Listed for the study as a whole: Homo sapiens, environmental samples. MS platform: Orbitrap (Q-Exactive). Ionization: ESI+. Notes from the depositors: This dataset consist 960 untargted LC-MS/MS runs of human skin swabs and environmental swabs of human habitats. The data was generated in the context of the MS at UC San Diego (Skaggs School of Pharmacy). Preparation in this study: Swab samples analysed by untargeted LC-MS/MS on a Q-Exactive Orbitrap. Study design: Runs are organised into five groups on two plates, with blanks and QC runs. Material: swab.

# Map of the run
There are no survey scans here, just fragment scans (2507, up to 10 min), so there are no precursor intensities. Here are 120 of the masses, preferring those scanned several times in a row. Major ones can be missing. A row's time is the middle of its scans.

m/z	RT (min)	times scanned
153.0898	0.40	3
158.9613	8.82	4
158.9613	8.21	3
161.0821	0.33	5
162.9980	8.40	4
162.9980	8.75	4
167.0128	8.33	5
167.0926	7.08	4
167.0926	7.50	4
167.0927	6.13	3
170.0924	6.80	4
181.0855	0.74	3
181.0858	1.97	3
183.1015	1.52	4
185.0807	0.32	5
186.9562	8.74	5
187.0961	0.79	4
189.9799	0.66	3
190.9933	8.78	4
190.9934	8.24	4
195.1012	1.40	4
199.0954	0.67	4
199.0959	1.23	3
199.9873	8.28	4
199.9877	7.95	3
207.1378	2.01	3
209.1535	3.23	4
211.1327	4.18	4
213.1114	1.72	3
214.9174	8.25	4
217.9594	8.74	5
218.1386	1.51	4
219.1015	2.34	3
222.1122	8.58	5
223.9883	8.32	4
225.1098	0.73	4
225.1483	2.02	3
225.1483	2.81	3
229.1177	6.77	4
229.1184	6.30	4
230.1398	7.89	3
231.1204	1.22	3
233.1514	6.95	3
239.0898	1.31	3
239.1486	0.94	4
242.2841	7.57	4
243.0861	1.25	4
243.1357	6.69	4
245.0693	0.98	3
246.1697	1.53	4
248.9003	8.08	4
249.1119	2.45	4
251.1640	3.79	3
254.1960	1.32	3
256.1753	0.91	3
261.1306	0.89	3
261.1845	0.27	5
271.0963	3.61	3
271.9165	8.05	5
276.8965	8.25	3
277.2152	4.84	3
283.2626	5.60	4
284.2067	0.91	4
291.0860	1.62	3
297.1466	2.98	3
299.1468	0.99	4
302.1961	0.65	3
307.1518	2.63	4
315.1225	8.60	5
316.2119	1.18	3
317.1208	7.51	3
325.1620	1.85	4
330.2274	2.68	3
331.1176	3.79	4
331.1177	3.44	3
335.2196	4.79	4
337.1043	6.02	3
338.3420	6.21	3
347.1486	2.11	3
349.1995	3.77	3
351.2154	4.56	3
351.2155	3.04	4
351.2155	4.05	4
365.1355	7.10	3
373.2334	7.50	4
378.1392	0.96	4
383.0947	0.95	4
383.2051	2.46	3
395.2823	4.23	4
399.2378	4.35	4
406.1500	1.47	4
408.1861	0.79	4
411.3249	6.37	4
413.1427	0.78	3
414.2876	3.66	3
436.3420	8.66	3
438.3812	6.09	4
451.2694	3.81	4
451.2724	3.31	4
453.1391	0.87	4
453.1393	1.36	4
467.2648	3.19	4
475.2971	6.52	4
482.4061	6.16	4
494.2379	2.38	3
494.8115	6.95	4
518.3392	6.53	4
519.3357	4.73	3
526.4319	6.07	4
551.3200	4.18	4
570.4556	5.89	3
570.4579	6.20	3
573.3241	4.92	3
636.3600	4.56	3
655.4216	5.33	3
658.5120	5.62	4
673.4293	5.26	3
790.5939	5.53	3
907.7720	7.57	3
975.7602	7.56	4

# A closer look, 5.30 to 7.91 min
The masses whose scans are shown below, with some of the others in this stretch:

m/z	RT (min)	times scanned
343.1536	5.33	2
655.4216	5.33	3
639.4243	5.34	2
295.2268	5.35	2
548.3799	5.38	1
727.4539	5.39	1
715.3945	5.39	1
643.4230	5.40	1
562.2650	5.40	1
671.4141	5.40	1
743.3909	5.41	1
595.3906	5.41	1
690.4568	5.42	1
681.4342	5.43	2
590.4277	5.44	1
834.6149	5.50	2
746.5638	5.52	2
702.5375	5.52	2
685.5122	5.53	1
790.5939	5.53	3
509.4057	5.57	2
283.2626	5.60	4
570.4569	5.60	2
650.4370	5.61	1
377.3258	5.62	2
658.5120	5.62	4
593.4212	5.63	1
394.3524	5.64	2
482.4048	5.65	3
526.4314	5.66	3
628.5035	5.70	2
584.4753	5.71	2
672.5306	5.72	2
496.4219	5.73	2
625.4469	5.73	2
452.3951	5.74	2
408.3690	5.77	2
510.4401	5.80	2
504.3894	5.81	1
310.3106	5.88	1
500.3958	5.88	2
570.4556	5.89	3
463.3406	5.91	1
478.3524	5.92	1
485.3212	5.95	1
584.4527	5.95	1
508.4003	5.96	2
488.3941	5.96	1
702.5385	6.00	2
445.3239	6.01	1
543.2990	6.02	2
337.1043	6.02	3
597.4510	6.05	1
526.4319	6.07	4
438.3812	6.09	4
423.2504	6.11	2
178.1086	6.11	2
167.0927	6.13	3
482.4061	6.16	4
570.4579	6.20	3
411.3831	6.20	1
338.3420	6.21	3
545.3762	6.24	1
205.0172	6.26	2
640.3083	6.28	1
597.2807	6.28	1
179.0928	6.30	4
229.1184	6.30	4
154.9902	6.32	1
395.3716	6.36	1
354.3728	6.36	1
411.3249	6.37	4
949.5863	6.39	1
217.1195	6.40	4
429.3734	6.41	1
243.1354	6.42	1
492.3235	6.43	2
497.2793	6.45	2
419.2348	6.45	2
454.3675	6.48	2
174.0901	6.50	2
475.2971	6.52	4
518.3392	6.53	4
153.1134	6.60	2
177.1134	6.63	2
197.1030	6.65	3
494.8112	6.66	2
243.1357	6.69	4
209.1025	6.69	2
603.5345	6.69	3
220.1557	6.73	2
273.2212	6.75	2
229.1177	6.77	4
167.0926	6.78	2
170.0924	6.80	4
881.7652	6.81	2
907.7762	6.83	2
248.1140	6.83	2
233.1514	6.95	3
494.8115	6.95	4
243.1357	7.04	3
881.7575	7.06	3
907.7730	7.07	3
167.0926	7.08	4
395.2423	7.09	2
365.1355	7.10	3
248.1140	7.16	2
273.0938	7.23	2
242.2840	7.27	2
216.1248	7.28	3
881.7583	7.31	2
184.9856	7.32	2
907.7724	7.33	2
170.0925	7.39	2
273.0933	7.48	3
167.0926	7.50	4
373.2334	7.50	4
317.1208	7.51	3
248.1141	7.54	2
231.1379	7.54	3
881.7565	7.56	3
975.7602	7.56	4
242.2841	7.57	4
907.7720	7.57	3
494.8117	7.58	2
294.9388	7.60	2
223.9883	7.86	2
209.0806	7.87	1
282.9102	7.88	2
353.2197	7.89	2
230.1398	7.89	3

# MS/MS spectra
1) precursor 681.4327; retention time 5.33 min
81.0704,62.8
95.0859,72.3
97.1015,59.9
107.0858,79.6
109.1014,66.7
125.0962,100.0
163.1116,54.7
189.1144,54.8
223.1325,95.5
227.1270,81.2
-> Small ions: 109.1014 C8H13+, 107.0858 C8H11+, 97.1015 C7H13+, 95.0859 C7H11+, 81.0704 C6H9+. Ranked ion formulas (unconfirmed): C39H62NaO8+, score 0.12. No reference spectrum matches.

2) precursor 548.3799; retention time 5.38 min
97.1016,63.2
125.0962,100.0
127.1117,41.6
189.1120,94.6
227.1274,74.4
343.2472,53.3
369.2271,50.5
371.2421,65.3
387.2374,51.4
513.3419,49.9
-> Best ion formula, uncertain: C28H54NO9+.
Peak assignments:
97.1016 C7H13+
127.1117 C8H15O+
189.1120 C9H17O4+
227.1274 C12H19O4+
343.2472 C19H35O5+
371.2421 C20H35O6+
387.2374 C20H35O7+
513.3419 C28H49O8+

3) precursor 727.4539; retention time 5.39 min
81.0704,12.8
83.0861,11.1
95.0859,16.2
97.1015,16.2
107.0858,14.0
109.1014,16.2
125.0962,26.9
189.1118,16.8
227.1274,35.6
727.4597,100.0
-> Small ions: 109.1014 C8H13+, 107.0858 C8H11+, 97.1015 C7H13+, 95.0859 C7H11+, 83.0861 C6H11+, 81.0704 C6H9+. Ranked ion formulas (unconfirmed): C46H63O7+, score 0.10. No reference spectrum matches.

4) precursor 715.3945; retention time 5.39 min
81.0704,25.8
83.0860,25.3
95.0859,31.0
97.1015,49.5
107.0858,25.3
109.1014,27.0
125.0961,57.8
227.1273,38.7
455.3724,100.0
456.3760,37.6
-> Small ions: 109.1014 C8H13+, 107.0858 C8H11+, 97.1015 C7H13+, 95.0859 C7H11+, 83.0860 C6H11+, 81.0704 C6H9+. Ranked ion formulas (unconfirmed): C42H55N2O8+, score 0.10. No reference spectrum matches.

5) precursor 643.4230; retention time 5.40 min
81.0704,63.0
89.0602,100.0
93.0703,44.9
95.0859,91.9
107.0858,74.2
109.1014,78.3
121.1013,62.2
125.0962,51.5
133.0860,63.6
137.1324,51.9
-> Small ions: 137.1324 C10H17+, 109.1014 C8H13+, 107.0858 C8H11+, 95.0859 C7H11+, 93.0703 C7H9+, 89.0602 C4H9O2+, 81.0704 C6H9+. Ranked ion formulas (unconfirmed): C31H63O13+, score 0.15. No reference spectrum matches. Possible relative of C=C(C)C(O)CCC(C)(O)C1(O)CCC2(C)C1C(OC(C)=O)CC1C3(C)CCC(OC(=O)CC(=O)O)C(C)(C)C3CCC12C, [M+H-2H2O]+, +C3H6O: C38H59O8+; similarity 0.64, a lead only.

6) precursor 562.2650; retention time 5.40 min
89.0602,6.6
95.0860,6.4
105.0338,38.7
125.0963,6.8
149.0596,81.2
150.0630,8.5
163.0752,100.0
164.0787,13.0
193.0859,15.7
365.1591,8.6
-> Likely formula C29H36O10 ([M+NH4]+, ion C29H40NO10+). (p = 0.88). Class: Benzene and substituted derivatives.
Peak assignments:
89.0602 C4H9O2+
95.0860 C7H11+
105.0338 C7H5O+
149.0596 C9H9O2+
163.0752 C10H11O2+
193.0859 C11H13O3+
365.1591 C19H25O7+

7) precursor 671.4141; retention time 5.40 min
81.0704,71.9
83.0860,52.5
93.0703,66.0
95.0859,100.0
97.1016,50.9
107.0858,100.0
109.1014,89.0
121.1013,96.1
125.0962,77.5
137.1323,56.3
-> Small ions: 137.1323 C10H17+, 109.1014 C8H13+, 107.0858 C8H11+, 97.1016 C7H13+, 95.0859 C7H11+, 93.0703 C7H9+, 83.0860 C6H11+, 81.0704 C6H9+. No formula scored well. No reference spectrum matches.

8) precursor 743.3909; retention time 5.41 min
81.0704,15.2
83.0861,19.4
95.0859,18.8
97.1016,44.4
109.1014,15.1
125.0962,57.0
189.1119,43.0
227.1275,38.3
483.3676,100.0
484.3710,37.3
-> Small ions: 109.1014 C8H13+, 97.1016 C7H13+, 95.0859 C7H11+, 83.0861 C6H11+, 81.0704 C6H9+. No formula scored well. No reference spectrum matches.

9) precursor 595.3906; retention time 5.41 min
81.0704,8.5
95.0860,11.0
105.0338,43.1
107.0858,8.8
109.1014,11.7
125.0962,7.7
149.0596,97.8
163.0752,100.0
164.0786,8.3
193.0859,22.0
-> Small ions: 109.1014 C8H13+, 107.0858 C8H11+, 95.0860 C7H11+, 81.0704 C6H9+. No formula scored well. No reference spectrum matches.

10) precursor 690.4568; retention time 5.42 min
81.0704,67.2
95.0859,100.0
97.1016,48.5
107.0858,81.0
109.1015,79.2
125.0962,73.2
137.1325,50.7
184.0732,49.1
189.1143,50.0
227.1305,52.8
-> Ranked ion formulas (unconfirmed): C39H64NO9+, score 0.68. Top candidate: [M+H]+ of C39H63NO9. If C39H64NO9+: peaks explained: 137.1325 C10H17+, 109.1015 C8H13+, 107.0858 C8H11+, 97.1016 C7H13+, 95.0859 C7H11+, 81.0704 C6H9+. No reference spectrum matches.

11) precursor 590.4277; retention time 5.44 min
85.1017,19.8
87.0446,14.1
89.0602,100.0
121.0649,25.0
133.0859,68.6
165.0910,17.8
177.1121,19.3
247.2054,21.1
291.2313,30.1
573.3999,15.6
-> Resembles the [M+NH4]+ spectrum of Nonoxynol-9 (CCCCCCCCCc1ccc(OCCOCCOCCOCCOCCOCCOCCOCCOCCO)cc1, m/z 634.4525); the precursor differs by -C2H4O. Ion C31H60NO9+, neutral C31H56O9. Treat the relationship as a lead only.
Peak assignments:
85.1017 C6H13+
87.0446 C4H7O2+
121.0649 C8H9O+
165.0910 C10H13O2+
247.2054 C17H27O+
291.2313 C19H31O2+
573.3999 C31H57O9+

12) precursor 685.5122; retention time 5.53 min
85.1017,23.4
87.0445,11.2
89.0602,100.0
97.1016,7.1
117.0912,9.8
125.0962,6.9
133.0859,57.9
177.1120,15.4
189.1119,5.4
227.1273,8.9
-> Likely formula C35H72O12 ([M+H]+, ion C35H73O12+). (p = 0.92). Class: Organooxygen compounds.
Peak assignments:
85.1017 C6H13+
87.0445 C4H7O2+
89.0602 C4H9O2+
97.1016 C7H13+
117.0912 C6H13O2+
177.1120 C8H17O4+
189.1119 C9H17O4+
227.1273 C12H19O4+

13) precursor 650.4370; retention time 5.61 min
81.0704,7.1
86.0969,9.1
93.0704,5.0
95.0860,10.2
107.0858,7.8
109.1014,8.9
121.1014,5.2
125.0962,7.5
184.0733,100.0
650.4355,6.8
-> Best ion formula, uncertain: C33H65NO9P+. (p = 0.58).
Peak assignments:
81.0704 C6H9+
86.0969 C5H12N+
93.0704 C7H9+
95.0860 C7H11+
107.0858 C8H11+
109.1014 C8H13+
184.0733 C5H15NO4P+
650.4355 C33H65NO9P+ (precursor)

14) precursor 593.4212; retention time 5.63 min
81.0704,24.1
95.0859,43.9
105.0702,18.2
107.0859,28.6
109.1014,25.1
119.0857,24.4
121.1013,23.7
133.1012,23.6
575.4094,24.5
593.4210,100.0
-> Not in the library, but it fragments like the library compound (C#CCOC(=O)C1(C)CCC2(C)CCC3(C)C(=C2C1)CC(=O)C1C2(C)CCC(OC(C)=O)C(C)(C)C2CCC13C) offset by +42.0470 = +C3H6. Ion C38H57O5+, neutral C38H56O5. The formula is firmer than the structure.
Peak assignments:
81.0704 C6H9+
95.0859 C7H11+
105.0702 C8H9+
107.0859 C8H11+
109.1014 C8H13+
119.0857 C9H11+
593.4210 C38H57O5+ (precursor)

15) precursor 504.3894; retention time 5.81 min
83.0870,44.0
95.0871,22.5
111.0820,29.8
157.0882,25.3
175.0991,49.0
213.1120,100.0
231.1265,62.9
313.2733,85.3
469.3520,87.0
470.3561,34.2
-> Composition C27H54NO7+; not identified further. (p = 1.00). Class: Glycerolipids.
Peak assignments:
157.0882 C11H11N+•
175.0991 C11H13NO+•
213.1120 C11H17O4+
231.1265 C14H17NO2+•
313.2733 C19H37O3+
469.3520 C27H49O6+

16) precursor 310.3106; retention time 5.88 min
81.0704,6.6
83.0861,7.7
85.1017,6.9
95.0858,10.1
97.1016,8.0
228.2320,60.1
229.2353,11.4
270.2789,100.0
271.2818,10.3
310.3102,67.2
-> Likely formula C20H39NO ([M+H]+, ion C20H40NO+). (p = 0.78).
Peak assignments:
81.0704 C6H9+
83.0861 C6H11+
85.1017 C6H13+
95.0858 C7H11+
97.1016 C7H13+
228.2320 C14H30NO+
270.2789 C17H36NO+
310.3102 C20H40NO+ (precursor)

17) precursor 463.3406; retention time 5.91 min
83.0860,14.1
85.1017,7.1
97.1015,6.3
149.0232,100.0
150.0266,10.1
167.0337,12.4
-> Composition C28H47O5+; not identified further. (p = 0.99).
Peak assignments:
83.0860 C6H11+
85.1017 C6H13+
97.1015 C7H13+
149.0232 C8H5O3+
167.0337 C8H7O4+

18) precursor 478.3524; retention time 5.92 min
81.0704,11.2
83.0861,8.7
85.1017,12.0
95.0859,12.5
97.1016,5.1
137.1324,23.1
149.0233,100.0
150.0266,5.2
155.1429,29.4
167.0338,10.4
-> Composition C28H48NO5+; not identified further. (p = 0.95).
Peak assignments:
81.0704 C6H9+
83.0861 C6H11+
85.1017 C6H13+
95.0859 C7H11+
97.1016 C7H13+
137.1324 C10H17+
149.0233 C8H5O3+
155.1429 C10H19O+
167.0338 C8H7O4+

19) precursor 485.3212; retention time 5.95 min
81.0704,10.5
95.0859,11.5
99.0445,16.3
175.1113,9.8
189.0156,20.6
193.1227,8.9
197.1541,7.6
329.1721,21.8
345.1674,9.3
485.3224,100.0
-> Best ion formula, uncertain: C28H46NaO5+. This ion alone may not settle the call. (p = 0.72).
Peak assignments:
81.0704 C6H9+
95.0859 C7H11+
99.0445 C5H7O2+
175.1113 C12H15O+
189.0156 C8H6NaO4+
193.1227 C12H17O2+
197.1541 C12H21O2+
329.1721 C18H26NaO4+
345.1674 C18H26NaO5+
485.3224 C28H46NaO5+ (precursor)

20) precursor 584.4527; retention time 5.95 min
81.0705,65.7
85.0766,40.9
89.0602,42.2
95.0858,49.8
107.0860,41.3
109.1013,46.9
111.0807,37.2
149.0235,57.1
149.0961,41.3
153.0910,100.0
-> Composition C33H62NO7+; not identified further. (p = 0.93).
Peak assignments:
81.0705 C6H9+
95.0858 C7H11+
107.0860 C8H11+
109.1013 C8H13+
111.0807 C7H11O+
149.0235 C8H5O3+

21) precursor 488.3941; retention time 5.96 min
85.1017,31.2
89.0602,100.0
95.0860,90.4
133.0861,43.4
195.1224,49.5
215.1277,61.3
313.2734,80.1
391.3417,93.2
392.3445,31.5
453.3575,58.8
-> Composition C27H54NO6+; not identified further. (p = 0.93). Class: Glycerolipids.
Peak assignments:
85.1017 C6H13+
95.0860 C7H11+
195.1224 C8H19O5+
215.1277 C11H19O4+
313.2734 C19H37O3+
391.3417 C22H47O5+
453.3575 C27H49O5+

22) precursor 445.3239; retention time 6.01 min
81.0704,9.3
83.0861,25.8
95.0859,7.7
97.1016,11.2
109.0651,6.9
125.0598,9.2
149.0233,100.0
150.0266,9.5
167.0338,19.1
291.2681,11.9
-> Small ions: 125.0598 C7H9O2+, 109.0651 C7H9O+, 97.1016 C7H13+, 95.0859 C7H11+, 83.0861 C6H11+, 81.0704 C6H9+. No formula scored well. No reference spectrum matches.

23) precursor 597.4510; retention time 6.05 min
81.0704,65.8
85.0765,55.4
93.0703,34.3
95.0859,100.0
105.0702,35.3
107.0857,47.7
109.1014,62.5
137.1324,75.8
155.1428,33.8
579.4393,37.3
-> Best ion formula, uncertain: C38H61O5+. This ion alone may not settle the call. (p = 0.87).
Peak assignments:
81.0704 C6H9+
93.0703 C7H9+
95.0859 C7H11+
105.0702 C8H9+
107.0857 C8H11+
109.1014 C8H13+
137.1324 C10H17+
155.1428 C10H19O+
579.4393 C38H59O4+

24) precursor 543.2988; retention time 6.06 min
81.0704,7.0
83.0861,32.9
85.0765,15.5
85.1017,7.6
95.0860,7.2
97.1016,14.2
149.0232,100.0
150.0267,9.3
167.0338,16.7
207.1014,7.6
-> Small ions: 97.1016 C7H13+, 95.0860 C7H11+, 85.1017 C6H13+, 85.0765 C4H9N2+, 83.0861 C6H11+, 81.0704 C6H9+. No formula scored well. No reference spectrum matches.

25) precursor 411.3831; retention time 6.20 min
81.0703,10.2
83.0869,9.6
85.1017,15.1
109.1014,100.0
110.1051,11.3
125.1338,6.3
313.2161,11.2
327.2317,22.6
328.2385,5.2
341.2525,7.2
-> Likely formula C26H50O3 ([M+H]+, ion C26H51O3+). (p = 0.82).
Peak assignments:
81.0703 C6H9+
85.1017 C6H13+
109.1014 C8H13+

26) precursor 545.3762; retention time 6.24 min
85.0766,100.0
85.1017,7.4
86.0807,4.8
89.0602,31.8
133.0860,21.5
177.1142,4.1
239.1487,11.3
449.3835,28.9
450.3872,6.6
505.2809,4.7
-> Small ions: 89.0602 C4H9O2+, 85.1017 C6H13+, 85.0766 C4H9N2+. No formula scored well. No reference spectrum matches.

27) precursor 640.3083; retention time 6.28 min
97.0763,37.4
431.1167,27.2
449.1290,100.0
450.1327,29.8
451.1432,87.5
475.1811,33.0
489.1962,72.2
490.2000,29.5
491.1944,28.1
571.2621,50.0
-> Small ions: 97.0763 C5H9N2+. No formula scored well. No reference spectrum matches.

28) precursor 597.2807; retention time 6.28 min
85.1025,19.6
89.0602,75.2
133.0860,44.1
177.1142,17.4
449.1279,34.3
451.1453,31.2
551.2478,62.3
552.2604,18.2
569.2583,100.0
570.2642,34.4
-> Mass differences fit CH3NO to 552.2604. Small ions: 89.0602 C4H9O2+. No formula scored well. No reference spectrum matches.

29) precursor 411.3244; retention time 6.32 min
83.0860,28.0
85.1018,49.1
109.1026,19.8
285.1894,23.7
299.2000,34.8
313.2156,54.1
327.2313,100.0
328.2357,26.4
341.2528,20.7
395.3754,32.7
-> Best ion formula, uncertain: C28H43O2+. The call may need more than this one scan. (p = 0.66).
Peak assignments:
83.0860 C6H11+
85.1018 C6H13+
299.2000 C20H27O2+
313.2156 C21H29O2+
327.2313 C22H31O2+

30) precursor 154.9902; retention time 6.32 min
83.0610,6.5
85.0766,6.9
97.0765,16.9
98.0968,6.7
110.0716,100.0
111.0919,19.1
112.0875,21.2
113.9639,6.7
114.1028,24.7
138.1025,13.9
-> No formula scored well. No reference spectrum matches.

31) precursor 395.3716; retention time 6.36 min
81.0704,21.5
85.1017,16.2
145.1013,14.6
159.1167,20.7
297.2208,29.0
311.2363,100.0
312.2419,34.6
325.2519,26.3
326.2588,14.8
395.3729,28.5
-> Small ions: 159.1167 C12H15+, 145.1013 C11H13+, 85.1017 C6H13+, 81.0704 C6H9+. No formula scored well. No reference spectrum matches.

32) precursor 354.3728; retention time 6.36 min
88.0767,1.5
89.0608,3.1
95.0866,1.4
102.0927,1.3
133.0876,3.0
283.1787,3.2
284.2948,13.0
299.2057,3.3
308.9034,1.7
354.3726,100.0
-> Likely formula C23H47NO ([M+H]+, ion C23H48NO+). (p = 0.95). Class: Fatty Acyls.
Ranked candidates for C23H47NO [M+H]+:
N-(3-methylbutyl)octadecanamide, CCCCCCCCCCCCCCCCCC(=O)NCCC(C)C: 0.07
amylamine-C18:0, CCCCCCCCCCCCCCCCCC(=O)NCCCCC: 0.05
CCCCCCCCCCCCCCCCCC(=O)NCC(C)CC (in silico): 0.04
something else: 0.84
Peak assignments:
88.0767 C4H10NO+
95.0866 C7H11+
284.2948 C18H38NO+
354.3726 C23H48NO+ (precursor)

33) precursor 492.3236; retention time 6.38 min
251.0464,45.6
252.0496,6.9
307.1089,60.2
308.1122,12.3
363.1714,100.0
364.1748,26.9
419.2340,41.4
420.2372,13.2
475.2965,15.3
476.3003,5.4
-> Tentatively bis(2,4-ditert-butylphenyl) hydrogen phosphate, CC(C)(C)c1ccc(OP(=O)(O)Oc2ccc(C(C)(C)C)cc2C(C)(C)C)c(C(C)(C)C)c1 (C28H43O4P, [M+NH4]+). (p = 0.64). Class: Organic phosphoric acids and derivatives.
Ranked candidates for C28H43O4P [M+NH4]+:
bis(2,4-ditert-butylphenyl) hydrogen phosphate, CC(C)(C)c1ccc(OP(=O)(O)Oc2ccc(C(C)(C)C)cc2C(C)(C)C)c(C(C)(C)C)c1: 0.64
bis(2,6-ditert-butylphenyl) hydrogen phosphate, CC(C)(C)c1cccc(C(C)(C)C)c1OP(=O)(O)Oc1c(C(C)(C)C)cccc1C(C)(C)C: 0.04
bis(3,5-ditert-butylphenyl) hydrogen phosphate, CC(C)(C)c1cc(OP(=O)(O)Oc2cc(C(C)(C)C)cc(C(C)(C)C)c2)cc(C(C)(C)C)c1: 0.03
something else: 0.29
Peak assignments:
251.0464 C12H12O4P+
307.1089 C16H20O4P+
363.1714 C20H28O4P+
419.2340 C24H36O4P+
475.2965 C28H44O4P+

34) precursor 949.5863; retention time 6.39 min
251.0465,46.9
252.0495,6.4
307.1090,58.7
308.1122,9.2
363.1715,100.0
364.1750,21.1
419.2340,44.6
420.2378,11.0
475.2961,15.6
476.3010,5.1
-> Comes out with scan 33, and together they fit one molecule, C28H43O4P, as [M+NH4]+ there and [2M+H]+ here. The ion is then C56H87O8P2+.
Peak assignments:
251.0465 C12H12O4P+
307.1090 C16H20O4P+

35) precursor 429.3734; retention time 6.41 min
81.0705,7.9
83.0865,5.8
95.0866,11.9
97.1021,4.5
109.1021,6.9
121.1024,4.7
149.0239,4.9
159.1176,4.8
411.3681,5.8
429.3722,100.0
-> Composition C29H49O2+; not identified further. This scan alone may not settle the call.

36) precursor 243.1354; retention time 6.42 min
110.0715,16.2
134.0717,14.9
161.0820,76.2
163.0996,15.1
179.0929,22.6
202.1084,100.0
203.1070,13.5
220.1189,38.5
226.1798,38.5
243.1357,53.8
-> Composition C12H15N6+; not identified further. This ion alone may not settle the call.

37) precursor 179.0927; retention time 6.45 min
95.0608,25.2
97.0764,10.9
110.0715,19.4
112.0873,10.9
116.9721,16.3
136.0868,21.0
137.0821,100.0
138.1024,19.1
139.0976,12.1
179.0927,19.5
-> Likely formula C8H10N4O ([M+H]+, ion C8H11N4O+). (p = 0.83).
Peak assignments:
95.0608 C5H7N2+
97.0764 C5H9N2+
110.0715 C5H8N3+
112.0873 C5H10N3+
136.0868 C7H10N3+
137.0821 C6H9N4+
179.0927 C8H11N4O+ (precursor)

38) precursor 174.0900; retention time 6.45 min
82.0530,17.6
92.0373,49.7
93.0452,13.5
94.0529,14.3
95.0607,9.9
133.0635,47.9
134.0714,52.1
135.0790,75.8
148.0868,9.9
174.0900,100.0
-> Small ions: 134.0714 C7H8N3+. No formula scored well. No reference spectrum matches.

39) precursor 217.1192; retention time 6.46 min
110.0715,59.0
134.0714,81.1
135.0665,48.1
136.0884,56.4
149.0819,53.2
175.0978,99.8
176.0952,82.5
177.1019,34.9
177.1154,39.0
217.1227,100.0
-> Small ions: 134.0714 C7H8N3+, 110.0715 C5H8N3+. No formula scored well. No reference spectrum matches.

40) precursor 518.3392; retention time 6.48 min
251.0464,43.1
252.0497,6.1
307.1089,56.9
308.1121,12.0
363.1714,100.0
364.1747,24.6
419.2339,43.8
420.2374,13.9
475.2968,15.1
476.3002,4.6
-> Best ion formula, uncertain: C30H49NO4P+. (p = 0.70).
Peak assignments:
251.0464 C12H12O4P+
307.1089 C16H20O4P+
363.1714 C20H28O4P+
419.2339 C24H36O4P+
475.2968 C28H44O4P+

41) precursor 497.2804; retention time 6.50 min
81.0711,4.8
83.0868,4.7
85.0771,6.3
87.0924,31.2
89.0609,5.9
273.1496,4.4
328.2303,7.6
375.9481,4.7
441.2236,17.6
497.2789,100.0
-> Appears at about the same time as scan 33, and the two masses fit one molecule, C28H43O4P, as [M+NH4]+ there and [M+Na]+ here. From this scan alone: Best ion formula, uncertain: C24H41N4O5S+. This scan alone may not settle the call.

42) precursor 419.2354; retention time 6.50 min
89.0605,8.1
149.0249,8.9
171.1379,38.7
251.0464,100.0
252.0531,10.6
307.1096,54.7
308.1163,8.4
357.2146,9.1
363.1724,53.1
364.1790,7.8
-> Best ion formula, uncertain: C24H36O4P+. (p = 0.64).
Peak assignments:
251.0464 C12H12O4P+
307.1096 C16H20O4P+
363.1724 C20H28O4P+

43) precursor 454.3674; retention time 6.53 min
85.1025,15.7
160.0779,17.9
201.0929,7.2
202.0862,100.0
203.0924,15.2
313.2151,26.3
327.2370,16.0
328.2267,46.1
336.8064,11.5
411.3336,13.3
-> Best ion formula, uncertain: C30H48NO2+. (p = 0.58).
Peak assignments:
202.0862 C12H12NO2+
313.2151 C21H29O2+
328.2267 C21H30NO2+

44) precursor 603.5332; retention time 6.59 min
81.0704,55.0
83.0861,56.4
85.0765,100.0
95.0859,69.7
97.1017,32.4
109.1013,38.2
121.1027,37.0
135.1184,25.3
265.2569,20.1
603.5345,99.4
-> Small ions: 109.1013 C8H13+, 97.1017 C7H13+, 95.0859 C7H11+, 85.0765 C4H9N2+, 83.0861 C6H11+, 81.0704 C6H9+. No formula scored well. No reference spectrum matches.

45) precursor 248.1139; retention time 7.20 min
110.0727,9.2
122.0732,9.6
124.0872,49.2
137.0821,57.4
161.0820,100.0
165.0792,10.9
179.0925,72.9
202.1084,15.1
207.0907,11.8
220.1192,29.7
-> Best ion formula, uncertain: C11H14N5O2+. (p = 0.61).
Peak assignments:
124.0872 C6H10N3+
137.0821 C6H9N4+
161.0820 C8H9N4+
165.0792 C9H11NO2+•
179.0925 C8H11N4O+
202.1084 C10H12N5+
220.1192 C10H14N5O+

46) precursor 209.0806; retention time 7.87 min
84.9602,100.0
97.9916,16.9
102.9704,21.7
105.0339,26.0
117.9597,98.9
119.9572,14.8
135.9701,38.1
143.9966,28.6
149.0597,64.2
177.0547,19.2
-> Composition C11H13O4+; not identified further. Some main peaks are unassigned, so the spectrum may be mixed.

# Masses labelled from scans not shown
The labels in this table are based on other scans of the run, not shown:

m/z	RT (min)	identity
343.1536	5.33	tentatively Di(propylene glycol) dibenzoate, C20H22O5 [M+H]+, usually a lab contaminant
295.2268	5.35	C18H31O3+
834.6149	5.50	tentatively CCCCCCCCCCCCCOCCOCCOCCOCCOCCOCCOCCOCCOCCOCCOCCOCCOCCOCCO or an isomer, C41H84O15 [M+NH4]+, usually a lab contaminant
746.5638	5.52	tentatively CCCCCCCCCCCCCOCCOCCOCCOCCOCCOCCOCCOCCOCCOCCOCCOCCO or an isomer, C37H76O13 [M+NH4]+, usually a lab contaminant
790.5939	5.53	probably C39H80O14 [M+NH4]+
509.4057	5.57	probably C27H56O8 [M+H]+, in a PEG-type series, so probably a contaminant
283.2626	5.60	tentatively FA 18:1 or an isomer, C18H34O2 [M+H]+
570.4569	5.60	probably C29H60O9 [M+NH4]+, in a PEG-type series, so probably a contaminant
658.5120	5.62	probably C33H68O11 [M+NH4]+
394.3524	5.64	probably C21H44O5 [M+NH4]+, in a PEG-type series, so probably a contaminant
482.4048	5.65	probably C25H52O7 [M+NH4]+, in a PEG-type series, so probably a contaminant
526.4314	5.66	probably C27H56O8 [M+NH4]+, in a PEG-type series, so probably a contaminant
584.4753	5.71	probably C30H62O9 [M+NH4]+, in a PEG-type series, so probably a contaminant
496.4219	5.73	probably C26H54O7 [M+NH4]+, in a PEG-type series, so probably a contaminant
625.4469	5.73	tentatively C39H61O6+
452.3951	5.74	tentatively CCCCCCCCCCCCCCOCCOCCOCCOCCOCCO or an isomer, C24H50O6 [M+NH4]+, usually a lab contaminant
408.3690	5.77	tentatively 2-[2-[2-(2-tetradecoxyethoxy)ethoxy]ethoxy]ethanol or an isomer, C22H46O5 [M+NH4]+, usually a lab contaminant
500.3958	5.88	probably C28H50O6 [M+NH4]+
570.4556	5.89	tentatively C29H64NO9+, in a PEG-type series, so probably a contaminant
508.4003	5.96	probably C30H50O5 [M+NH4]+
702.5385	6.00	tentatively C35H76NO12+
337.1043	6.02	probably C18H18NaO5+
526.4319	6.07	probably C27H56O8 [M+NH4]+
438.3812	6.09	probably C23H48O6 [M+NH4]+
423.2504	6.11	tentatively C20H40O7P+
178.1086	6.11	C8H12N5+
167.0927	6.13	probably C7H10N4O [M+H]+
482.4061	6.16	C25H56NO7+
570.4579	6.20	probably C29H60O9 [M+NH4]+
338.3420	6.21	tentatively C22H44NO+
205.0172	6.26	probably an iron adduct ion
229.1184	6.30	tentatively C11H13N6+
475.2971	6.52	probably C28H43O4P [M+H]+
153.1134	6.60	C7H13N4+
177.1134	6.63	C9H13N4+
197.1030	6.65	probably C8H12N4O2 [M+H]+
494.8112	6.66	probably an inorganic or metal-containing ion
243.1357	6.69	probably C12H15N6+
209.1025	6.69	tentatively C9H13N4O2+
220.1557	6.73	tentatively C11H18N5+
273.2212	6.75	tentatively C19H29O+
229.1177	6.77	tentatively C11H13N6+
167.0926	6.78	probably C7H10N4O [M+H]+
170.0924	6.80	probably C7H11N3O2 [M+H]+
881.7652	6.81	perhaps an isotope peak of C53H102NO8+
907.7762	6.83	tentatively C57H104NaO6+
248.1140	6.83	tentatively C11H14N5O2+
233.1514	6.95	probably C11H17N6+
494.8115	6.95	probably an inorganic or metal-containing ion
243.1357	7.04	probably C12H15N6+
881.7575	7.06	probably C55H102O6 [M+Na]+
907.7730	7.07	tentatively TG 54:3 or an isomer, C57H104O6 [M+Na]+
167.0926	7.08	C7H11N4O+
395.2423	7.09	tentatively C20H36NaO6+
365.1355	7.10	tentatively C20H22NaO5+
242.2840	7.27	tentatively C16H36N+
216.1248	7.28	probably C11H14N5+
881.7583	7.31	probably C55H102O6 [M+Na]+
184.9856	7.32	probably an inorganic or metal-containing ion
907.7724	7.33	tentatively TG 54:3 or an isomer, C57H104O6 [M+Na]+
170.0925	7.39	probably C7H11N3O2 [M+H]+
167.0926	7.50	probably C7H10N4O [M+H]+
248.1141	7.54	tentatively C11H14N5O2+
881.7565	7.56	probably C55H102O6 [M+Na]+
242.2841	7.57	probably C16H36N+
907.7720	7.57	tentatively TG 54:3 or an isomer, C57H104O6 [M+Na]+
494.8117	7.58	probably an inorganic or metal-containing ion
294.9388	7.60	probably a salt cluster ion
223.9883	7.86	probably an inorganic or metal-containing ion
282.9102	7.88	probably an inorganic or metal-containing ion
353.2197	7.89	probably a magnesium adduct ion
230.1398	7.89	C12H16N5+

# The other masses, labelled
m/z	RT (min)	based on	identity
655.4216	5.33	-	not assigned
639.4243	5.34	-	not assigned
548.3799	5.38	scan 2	tentatively C28H54NO9+
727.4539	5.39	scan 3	not assigned
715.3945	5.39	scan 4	not assigned
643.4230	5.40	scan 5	not assigned
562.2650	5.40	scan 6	probably C29H36O10 [M+NH4]+
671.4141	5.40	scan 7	not assigned
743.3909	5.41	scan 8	not assigned
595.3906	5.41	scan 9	not assigned
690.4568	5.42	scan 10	not assigned
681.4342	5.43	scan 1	not assigned
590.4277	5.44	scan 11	probably C31H56O9 [M+NH4]+
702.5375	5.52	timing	probably [M+NH4]+ of the molecule that gives 685.5122 (C35H72O12)
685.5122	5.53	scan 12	probably C35H72O12 [M+H]+
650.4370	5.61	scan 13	tentatively C33H65NO9P+
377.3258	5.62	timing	probably [M+H]+ of the molecule that gives 394.3524 (C21H44O5), in a PEG-type series, so probably a contaminant
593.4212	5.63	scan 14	C38H57O5+
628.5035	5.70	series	likely a PEG-type polymer or detergent, one of a series with steps of C2H4O
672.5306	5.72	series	likely a PEG-type polymer or detergent, one of a series with steps of C2H4O
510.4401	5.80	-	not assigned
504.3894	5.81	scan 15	C27H54NO7+
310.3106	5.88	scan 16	probably C20H39NO [M+H]+
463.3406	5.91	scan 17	C28H47O5+
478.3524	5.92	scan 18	C28H48NO5+
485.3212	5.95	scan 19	tentatively C28H46NaO5+
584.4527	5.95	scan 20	C33H62NO7+
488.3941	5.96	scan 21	C27H54NO6+
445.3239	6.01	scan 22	not assigned
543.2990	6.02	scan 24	not assigned
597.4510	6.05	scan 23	tentatively C38H61O5+
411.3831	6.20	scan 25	probably C26H50O3 [M+H]+
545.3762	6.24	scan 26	not assigned
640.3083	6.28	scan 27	not assigned
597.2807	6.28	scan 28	not assigned
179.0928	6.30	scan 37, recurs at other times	probably C8H10N4O [M+H]+ (perhaps background, or a peak's tail)
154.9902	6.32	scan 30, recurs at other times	not assigned (perhaps background, or a peak's tail)
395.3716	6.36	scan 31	not assigned
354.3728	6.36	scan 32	probably C23H47NO [M+H]+
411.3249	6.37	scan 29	tentatively C28H43O2+
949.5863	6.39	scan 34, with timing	probably [2M+H]+ of the molecule that gives 492.3235 (C28H43O4P), usually a lab contaminant
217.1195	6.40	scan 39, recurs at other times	not assigned (perhaps background, or a peak's tail)
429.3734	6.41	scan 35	probably C29H49O2+
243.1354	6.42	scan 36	probably C12H15N6+
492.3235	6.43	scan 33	tentatively bis(2,4-ditert-butylphenyl) hydrogen phosphate, C28H43O4P [M+NH4]+, usually a lab contaminant
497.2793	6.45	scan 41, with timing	tentatively C24H41N4O5S+, though it may just be [M+Na]+ of the molecule that gives 492.3235 (C28H43O4P), usually a lab contaminant
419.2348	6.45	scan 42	tentatively C24H36O4P+
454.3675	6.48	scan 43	tentatively C30H48NO2+
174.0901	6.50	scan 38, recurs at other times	not assigned (perhaps background, or a peak's tail)
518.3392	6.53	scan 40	tentatively C30H49NO4P+
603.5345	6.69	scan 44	not assigned
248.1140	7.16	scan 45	tentatively C11H14N5O2+
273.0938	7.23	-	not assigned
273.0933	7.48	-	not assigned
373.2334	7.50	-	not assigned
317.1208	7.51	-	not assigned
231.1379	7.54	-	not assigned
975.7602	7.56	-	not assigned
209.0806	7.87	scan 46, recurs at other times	probably C11H13O4+ (the spectrum may be mixed) (perhaps background, or a peak's tail)

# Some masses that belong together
- At 5.53 min, 2 masses probably come from one molecule, C35H72O12: 685.5122 [M+H]+ and 702.5375 [M+NH4]+.
- At 5.64 min, 2 masses probably come from one molecule, C21H44O5, in a PEG-type series, so probably a contaminant: 394.3524 [M+NH4]+ and 377.3258 [M+H]+.
- At 6.43 min, 2 masses probably come from one molecule, tentatively bis(2,4-ditert-butylphenyl) hydrogen phosphate (C28H43O4P), usually a lab contaminant: 492.3235 [M+NH4]+ and 949.5863 [2M+H]+.